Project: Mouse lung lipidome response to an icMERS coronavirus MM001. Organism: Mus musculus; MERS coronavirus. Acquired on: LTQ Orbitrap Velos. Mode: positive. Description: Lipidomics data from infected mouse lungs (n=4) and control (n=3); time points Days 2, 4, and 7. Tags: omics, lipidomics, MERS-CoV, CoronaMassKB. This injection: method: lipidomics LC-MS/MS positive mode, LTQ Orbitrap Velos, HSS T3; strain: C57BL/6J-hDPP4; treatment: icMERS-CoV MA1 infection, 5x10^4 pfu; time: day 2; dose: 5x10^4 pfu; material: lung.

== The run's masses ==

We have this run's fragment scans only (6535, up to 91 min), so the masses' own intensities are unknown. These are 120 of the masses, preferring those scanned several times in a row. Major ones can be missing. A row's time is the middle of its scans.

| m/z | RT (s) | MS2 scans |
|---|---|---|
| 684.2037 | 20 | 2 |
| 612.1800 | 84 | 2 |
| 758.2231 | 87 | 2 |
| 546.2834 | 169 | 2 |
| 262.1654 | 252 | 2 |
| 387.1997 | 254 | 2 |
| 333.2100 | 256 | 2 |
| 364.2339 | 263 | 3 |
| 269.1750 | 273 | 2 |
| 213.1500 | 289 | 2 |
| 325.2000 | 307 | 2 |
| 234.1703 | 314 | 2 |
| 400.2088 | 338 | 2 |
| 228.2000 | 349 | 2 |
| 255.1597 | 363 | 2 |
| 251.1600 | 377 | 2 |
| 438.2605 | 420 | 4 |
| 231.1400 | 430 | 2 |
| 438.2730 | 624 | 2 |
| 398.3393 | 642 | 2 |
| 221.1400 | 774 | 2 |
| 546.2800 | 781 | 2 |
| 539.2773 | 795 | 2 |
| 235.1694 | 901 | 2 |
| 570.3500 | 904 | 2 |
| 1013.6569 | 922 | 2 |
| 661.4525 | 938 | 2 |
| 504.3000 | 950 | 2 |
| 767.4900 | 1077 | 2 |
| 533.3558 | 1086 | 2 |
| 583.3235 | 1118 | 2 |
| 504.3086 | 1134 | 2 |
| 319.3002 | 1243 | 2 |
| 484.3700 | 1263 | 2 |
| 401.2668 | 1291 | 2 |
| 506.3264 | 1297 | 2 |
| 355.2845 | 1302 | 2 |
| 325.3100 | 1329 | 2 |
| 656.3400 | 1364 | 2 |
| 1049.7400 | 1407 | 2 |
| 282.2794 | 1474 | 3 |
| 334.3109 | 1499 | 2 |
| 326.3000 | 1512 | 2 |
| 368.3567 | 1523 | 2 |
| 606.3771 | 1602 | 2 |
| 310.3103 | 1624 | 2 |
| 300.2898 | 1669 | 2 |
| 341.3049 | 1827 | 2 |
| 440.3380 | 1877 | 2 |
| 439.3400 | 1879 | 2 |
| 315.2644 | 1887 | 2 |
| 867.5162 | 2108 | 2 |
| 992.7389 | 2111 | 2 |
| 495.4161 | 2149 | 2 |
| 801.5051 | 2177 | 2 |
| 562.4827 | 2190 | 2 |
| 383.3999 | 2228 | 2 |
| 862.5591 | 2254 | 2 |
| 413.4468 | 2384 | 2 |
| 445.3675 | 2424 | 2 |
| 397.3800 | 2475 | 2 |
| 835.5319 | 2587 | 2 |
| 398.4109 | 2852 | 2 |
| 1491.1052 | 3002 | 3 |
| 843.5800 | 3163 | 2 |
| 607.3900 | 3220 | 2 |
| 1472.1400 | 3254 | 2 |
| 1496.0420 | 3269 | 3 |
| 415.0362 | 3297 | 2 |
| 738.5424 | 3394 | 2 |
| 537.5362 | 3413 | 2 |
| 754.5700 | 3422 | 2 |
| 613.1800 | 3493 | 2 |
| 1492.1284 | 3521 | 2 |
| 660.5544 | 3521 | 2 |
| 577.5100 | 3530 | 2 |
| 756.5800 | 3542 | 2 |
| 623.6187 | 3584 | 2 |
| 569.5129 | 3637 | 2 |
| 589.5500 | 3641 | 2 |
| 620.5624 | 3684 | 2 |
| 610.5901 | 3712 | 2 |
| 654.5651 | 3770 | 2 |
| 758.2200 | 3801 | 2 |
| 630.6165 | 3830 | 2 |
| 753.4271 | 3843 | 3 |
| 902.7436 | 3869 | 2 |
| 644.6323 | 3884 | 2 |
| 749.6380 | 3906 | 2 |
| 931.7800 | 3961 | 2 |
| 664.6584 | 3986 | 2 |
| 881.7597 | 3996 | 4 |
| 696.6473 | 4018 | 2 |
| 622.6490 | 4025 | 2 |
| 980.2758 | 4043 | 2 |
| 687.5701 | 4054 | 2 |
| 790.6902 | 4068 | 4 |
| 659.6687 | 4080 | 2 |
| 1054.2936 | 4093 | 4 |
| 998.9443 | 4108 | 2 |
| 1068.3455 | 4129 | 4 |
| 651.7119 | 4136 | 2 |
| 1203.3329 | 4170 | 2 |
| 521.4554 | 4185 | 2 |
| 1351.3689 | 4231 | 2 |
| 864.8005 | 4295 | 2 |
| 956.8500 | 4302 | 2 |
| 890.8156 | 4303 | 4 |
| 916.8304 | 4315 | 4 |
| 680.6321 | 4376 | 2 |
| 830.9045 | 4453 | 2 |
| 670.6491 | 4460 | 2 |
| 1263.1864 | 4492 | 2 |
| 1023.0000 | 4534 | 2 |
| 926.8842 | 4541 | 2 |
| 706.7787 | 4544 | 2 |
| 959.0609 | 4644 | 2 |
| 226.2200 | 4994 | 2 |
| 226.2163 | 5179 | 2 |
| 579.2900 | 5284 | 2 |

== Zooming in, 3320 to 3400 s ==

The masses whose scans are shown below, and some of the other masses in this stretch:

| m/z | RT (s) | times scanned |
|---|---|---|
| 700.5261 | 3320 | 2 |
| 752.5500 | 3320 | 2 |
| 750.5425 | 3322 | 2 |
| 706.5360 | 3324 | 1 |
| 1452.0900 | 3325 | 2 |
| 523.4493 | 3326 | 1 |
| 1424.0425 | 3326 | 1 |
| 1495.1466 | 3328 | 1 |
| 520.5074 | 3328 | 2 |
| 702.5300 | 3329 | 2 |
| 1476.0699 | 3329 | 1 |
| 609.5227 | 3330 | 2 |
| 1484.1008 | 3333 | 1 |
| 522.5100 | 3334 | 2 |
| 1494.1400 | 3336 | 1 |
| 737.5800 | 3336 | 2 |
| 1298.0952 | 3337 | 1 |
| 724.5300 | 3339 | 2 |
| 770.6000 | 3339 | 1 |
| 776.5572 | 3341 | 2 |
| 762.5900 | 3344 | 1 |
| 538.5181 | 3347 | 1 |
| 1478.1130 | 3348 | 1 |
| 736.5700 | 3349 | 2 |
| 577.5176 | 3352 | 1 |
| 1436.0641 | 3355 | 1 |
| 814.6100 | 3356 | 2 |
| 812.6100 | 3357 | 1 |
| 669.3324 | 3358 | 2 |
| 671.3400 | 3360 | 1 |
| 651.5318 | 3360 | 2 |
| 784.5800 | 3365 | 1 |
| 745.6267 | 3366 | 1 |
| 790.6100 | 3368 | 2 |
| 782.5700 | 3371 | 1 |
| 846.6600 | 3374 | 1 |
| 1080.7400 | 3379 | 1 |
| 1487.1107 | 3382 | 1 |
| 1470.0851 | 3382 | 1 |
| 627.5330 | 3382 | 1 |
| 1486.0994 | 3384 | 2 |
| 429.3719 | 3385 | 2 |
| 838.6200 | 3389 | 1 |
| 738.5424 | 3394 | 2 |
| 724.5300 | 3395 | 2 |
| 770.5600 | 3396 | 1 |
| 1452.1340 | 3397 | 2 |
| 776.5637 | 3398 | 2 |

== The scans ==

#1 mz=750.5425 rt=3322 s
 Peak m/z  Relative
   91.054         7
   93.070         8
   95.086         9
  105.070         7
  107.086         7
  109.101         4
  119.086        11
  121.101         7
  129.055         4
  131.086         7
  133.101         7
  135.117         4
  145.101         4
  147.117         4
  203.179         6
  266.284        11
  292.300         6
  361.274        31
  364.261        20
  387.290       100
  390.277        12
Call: The ion is C43H77NO7P+. Likely class: Glycerophospholipids.
Assigned peaks: 91.054: C7H7+; 93.070: C7H9+; 95.086: C7H11+; 105.070: C8H9+; 107.086: C8H11+; 109.101: C8H13+; 119.086: C9H11+; 121.101: C9H13+; 129.055: C6H9O3+; 131.086: C10H11+; 133.101: C10H13+; 135.117: C10H15+; 145.101: C11H13+; 147.117: C11H15+; 203.179: C15H23+; 266.284: C18H36N+; 292.300: C20H38N+; 361.274: C23H37O3+; 387.290: C25H39O3+

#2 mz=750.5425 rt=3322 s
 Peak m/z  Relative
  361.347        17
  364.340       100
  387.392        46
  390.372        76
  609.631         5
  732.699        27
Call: The ion is C43H77NO7P+. This scan alone may not settle the call. Much of the strong signal is not assigned to this ion.

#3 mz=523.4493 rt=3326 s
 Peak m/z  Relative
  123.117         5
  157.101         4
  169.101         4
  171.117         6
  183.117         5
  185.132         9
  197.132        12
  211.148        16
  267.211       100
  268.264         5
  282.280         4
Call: The ion is C36H59O2+.
Ranked candidates: CCCCCCCCCCCCCCCC(=O)OCC=C(C)C=CC=C(C)C#CC1=C(C)CCCC1(C)C as [M+H]+ (in silico) (7%); CCCCCCCCCCCCCCCC(=O)OCC=C(C)C(O)C#CC(C)=CCC1=C(C)CCCC1(C)C as [M+H-H2O]+ (3%); none of these (90%)
Assigned peaks: 123.117: C9H15+; 157.101: C12H13+; 169.101: C13H13+; 171.117: C13H15+; 183.117: C14H15+; 185.132: C14H17+; 197.132: C15H17+; 211.148: C16H19+; 267.211: C20H27+

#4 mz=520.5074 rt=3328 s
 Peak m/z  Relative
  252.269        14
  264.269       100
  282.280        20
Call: [M+H-H2O]+ of Cer 18:1;O2/16:0, C34H67NO3 (rule-based lipid annotation). Double-bond positions are not determined.
Assigned peaks: 252.269: C17H34N+; 264.269: C18H34N+; 282.280: C18H36NO+

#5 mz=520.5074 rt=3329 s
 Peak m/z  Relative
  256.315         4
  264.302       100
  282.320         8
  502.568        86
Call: The ion is C34H66NO2+. This scan alone may not settle the call. Much of the strong signal is not assigned to this ion.

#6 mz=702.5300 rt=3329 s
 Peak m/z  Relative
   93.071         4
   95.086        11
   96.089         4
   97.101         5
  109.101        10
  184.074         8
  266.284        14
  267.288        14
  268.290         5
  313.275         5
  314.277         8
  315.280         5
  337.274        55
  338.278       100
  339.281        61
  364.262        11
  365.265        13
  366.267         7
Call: Ion formula probably C39H75NO7P+. The selected precursor is its M+2 isotope peak.

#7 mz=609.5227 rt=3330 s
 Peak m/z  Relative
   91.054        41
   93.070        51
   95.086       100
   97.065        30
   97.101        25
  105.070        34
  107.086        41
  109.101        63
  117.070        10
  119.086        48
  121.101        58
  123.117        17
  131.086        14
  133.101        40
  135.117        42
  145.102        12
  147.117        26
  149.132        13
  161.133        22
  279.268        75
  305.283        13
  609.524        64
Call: Ion formula probably C41H69O3+. This ion alone may not settle the call.
Assigned peaks: 91.054: C7H7+; 93.070: C7H9+; 95.086: C7H11+; 97.065: C6H9O+; 97.101: C7H13+; 105.070: C8H9+; 107.086: C8H11+; 109.101: C8H13+; 117.070: C9H9+; 119.086: C9H11+; 121.101: C9H13+; 123.117: C9H15+; 131.086: C10H11+; 133.101: C10H13+; 135.117: C10H15+; 145.102: C11H13+; 147.117: C11H15+; 149.132: C11H17+; 161.133: C12H17+; 279.268: C19H35O+; 305.283: C21H37O+; 609.524: C41H69O3+ (precursor)

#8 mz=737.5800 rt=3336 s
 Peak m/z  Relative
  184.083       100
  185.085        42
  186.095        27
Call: Tentatively the lipid PE 34:0 (C39H78NO8P, [M+NH4]+).

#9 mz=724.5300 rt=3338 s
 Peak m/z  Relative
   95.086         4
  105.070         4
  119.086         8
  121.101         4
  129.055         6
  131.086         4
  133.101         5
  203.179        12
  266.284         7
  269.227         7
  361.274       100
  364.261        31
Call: The ion is C41H75NO7P+. Likely class: Glycerophospholipids.
Assigned peaks: 95.086: C7H11+; 105.070: C8H9+; 119.086: C9H11+; 121.101: C9H13+; 129.055: C6H9O3+; 131.086: C10H11+; 133.101: C10H13+; 203.179: C15H23+; 266.284: C18H36N+; 269.227: C20H29+; 361.274: C23H37O3+

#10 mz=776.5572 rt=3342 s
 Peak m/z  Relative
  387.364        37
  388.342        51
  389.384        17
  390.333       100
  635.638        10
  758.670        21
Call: The ion is C45H79NO7P+. This scan alone may not settle the call.

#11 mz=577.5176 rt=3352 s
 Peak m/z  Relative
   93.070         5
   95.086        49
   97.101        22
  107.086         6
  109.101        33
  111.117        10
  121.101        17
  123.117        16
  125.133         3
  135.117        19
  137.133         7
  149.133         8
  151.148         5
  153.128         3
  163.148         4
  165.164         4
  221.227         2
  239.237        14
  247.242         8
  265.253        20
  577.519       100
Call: The ion is C37H69O4+. Likely class: Glycerolipids.
Assigned peaks: 93.070: C7H9+; 95.086: C7H11+; 97.101: C7H13+; 107.086: C8H11+; 109.101: C8H13+; 111.117: C8H15+; 121.101: C9H13+; 123.117: C9H15+; 125.133: C9H17+; 135.117: C10H15+; 137.133: C10H17+; 149.133: C11H17+; 151.148: C11H19+; 153.128: C10H17O+; 163.148: C12H19+; 165.164: C12H21+; 221.227: C16H29+; 239.237: C16H31O+; 247.242: C18H31+; 265.253: C18H33O+; 577.519: C37H69O4+ (precursor)

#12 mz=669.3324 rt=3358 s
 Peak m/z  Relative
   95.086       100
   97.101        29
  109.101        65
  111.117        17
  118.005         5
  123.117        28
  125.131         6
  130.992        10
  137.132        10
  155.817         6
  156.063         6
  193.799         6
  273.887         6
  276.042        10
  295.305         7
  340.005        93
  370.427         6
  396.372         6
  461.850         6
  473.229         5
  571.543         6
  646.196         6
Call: By mass alone: 125.131 C9H17+, 123.117 C9H15+, 111.117 C8H15+, 109.101 C8H13+, 97.101 C7H13+, 95.086 C7H11+.

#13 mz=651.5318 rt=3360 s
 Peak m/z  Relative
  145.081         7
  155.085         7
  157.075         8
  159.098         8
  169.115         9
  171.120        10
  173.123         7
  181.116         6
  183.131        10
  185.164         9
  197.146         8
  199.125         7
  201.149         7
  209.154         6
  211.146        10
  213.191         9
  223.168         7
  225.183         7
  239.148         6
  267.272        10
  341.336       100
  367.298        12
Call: The ion is C43H71O4+. This scan alone may not settle the call.

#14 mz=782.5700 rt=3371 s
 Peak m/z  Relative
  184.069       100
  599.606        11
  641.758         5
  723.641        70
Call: Ion formula probably C44H81NO8P+.

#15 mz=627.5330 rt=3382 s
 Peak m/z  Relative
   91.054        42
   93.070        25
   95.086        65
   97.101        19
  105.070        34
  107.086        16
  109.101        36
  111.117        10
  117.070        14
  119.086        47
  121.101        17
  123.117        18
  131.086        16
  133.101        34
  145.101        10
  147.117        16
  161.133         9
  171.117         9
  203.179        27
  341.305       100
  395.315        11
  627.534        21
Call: C41H71O4+; most likely C41H72O5 as [M+H-H2O]+. No structure assigned.
Assigned peaks: 91.054: C7H7+; 93.070: C7H9+; 95.086: C7H11+; 97.101: C7H13+; 105.070: C8H9+; 107.086: C8H11+; 109.101: C8H13+; 111.117: C8H15+; 117.070: C9H9+; 119.086: C9H11+; 121.101: C9H13+; 123.117: C9H15+; 131.086: C10H11+; 133.101: C10H13+; 145.101: C11H13+; 147.117: C11H15+; 161.133: C12H17+; 171.117: C13H15+; 203.179: C15H23+; 341.305: C21H41O3+; 395.315: C24H43O4+; 627.534: C41H71O4+ (precursor)

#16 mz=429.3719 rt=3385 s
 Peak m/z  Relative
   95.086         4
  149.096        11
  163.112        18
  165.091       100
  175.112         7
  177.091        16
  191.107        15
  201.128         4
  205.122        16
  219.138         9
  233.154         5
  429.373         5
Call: The ion is C29H49O2+. Likely class: Prenol lipids.
Assigned peaks: 95.086: C7H11+; 149.096: C10H13O+; 163.112: C11H15O+; 165.091: C10H13O2+; 175.112: C12H15O+; 177.091: C11H13O2+; 191.107: C12H15O2+; 201.128: C14H17O+; 205.122: C13H17O2+; 219.138: C14H19O2+; 233.154: C15H21O2+; 429.373: C29H49O2+ (precursor)

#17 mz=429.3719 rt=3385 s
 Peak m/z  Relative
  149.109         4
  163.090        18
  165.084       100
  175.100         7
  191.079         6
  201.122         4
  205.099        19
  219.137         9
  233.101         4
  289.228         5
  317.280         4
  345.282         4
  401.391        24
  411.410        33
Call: The ion is C29H49O2+. This scan alone may not settle the call. Much of the strong signal is not assigned to this ion.

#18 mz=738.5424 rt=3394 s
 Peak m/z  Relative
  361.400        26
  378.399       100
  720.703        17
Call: The ion is C42H77NO7P+. This scan alone may not settle the call. Much of the strong signal is not assigned to this ion.

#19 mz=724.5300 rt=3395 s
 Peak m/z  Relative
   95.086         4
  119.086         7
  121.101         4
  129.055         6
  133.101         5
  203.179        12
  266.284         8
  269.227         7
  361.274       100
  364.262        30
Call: The ion is C41H75NO7P+.
Assigned peaks: 95.086: C7H11+; 119.086: C9H11+; 121.101: C9H13+; 129.055: C6H9O3+; 133.101: C10H13+; 203.179: C15H23+; 266.284: C18H36N+; 269.227: C20H29+; 361.274: C23H37O3+

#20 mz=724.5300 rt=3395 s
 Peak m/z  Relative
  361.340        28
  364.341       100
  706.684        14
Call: The ion is C41H75NO7P+. This scan alone may not settle the call. Much of the strong signal is not assigned to this ion.

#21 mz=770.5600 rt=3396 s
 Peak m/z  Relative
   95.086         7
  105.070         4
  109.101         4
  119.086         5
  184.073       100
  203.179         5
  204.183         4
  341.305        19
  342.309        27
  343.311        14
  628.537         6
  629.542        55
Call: Mass differences fit C2H8NO4P to 629.542. By mass alone: 95.086 C7H11+.

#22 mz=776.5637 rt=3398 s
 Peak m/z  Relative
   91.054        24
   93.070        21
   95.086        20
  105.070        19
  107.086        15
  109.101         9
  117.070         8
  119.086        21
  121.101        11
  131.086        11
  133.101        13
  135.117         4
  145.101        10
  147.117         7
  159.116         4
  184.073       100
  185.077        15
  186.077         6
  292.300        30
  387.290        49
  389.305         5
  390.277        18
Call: The ion is C45H79NO7P+. Likely class: Glycerophospholipids.
Assigned peaks: 91.054: C7H7+; 93.070: C7H9+; 95.086: C7H11+; 105.070: C8H9+; 107.086: C8H11+; 109.101: C8H13+; 117.070: C9H9+; 119.086: C9H11+; 121.101: C9H13+; 131.086: C10H11+; 133.101: C10H13+; 135.117: C10H15+; 145.101: C11H13+; 147.117: C11H15+; 159.116: C12H15+; 184.073: C5H15NO4P+; 292.300: C20H38N+; 387.290: C25H39O3+; 389.305: C25H41O3+

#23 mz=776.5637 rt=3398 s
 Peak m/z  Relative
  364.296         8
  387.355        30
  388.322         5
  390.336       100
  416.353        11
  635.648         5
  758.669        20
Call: Ion formula probably C45H79NO7P+.
Assigned peaks: 364.296: C19H43NO3P+; 388.322: C25H42NO2+; 390.336: C25H44NO2+; 416.353: C27H46NO2+

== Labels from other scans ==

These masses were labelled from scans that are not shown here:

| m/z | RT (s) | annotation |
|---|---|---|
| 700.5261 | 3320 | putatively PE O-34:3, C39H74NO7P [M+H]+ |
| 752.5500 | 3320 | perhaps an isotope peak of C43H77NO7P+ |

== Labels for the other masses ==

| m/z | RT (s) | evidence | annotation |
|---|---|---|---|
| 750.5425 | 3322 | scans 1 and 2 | C43H77NO7P+ |
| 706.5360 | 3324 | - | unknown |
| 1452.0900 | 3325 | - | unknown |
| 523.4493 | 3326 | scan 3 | C36H59O2+ |
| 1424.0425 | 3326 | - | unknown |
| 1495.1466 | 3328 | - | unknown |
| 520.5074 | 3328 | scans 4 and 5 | Cer 18:1;O2/16:0, C34H67NO3 [M+H-H2O]+ |
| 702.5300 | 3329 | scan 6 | perhaps an isotope peak of C39H75NO7P+ |
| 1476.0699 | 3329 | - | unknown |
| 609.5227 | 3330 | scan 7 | tentatively C41H69O3+ |
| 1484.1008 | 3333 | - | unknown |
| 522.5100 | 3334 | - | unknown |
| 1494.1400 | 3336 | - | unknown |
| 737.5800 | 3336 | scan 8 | tentatively PE 34:0, C39H78NO8P [M+NH4]+ |
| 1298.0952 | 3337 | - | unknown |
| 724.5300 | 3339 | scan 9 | C41H75NO7P+ |
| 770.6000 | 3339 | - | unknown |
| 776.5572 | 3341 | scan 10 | probably C45H79NO7P+ |
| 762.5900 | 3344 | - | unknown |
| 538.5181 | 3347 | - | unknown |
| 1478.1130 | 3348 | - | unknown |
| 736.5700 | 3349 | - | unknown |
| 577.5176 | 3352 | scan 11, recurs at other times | C37H69O4+ (perhaps background, or a peak's tail) |
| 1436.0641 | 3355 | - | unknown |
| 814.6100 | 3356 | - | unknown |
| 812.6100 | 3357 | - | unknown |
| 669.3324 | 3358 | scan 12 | unknown |
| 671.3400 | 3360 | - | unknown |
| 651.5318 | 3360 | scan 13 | probably C43H71O4+ |
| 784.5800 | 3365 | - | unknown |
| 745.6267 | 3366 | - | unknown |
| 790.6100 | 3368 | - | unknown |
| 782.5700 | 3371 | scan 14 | tentatively C44H81NO8P+ |
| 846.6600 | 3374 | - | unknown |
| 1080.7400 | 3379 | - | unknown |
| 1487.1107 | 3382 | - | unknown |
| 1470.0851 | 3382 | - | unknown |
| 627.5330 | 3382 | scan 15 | probably C41H72O5 [M+H-H2O]+ |
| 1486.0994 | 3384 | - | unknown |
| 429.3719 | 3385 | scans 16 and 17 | C29H49O2+ |
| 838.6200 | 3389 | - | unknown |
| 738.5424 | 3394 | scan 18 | probably C42H77NO7P+ (the spectrum may be mixed) |
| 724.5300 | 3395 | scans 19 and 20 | C41H75NO7P+ |
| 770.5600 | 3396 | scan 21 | unknown |
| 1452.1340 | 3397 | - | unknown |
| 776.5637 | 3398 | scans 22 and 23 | C45H79NO7P+ |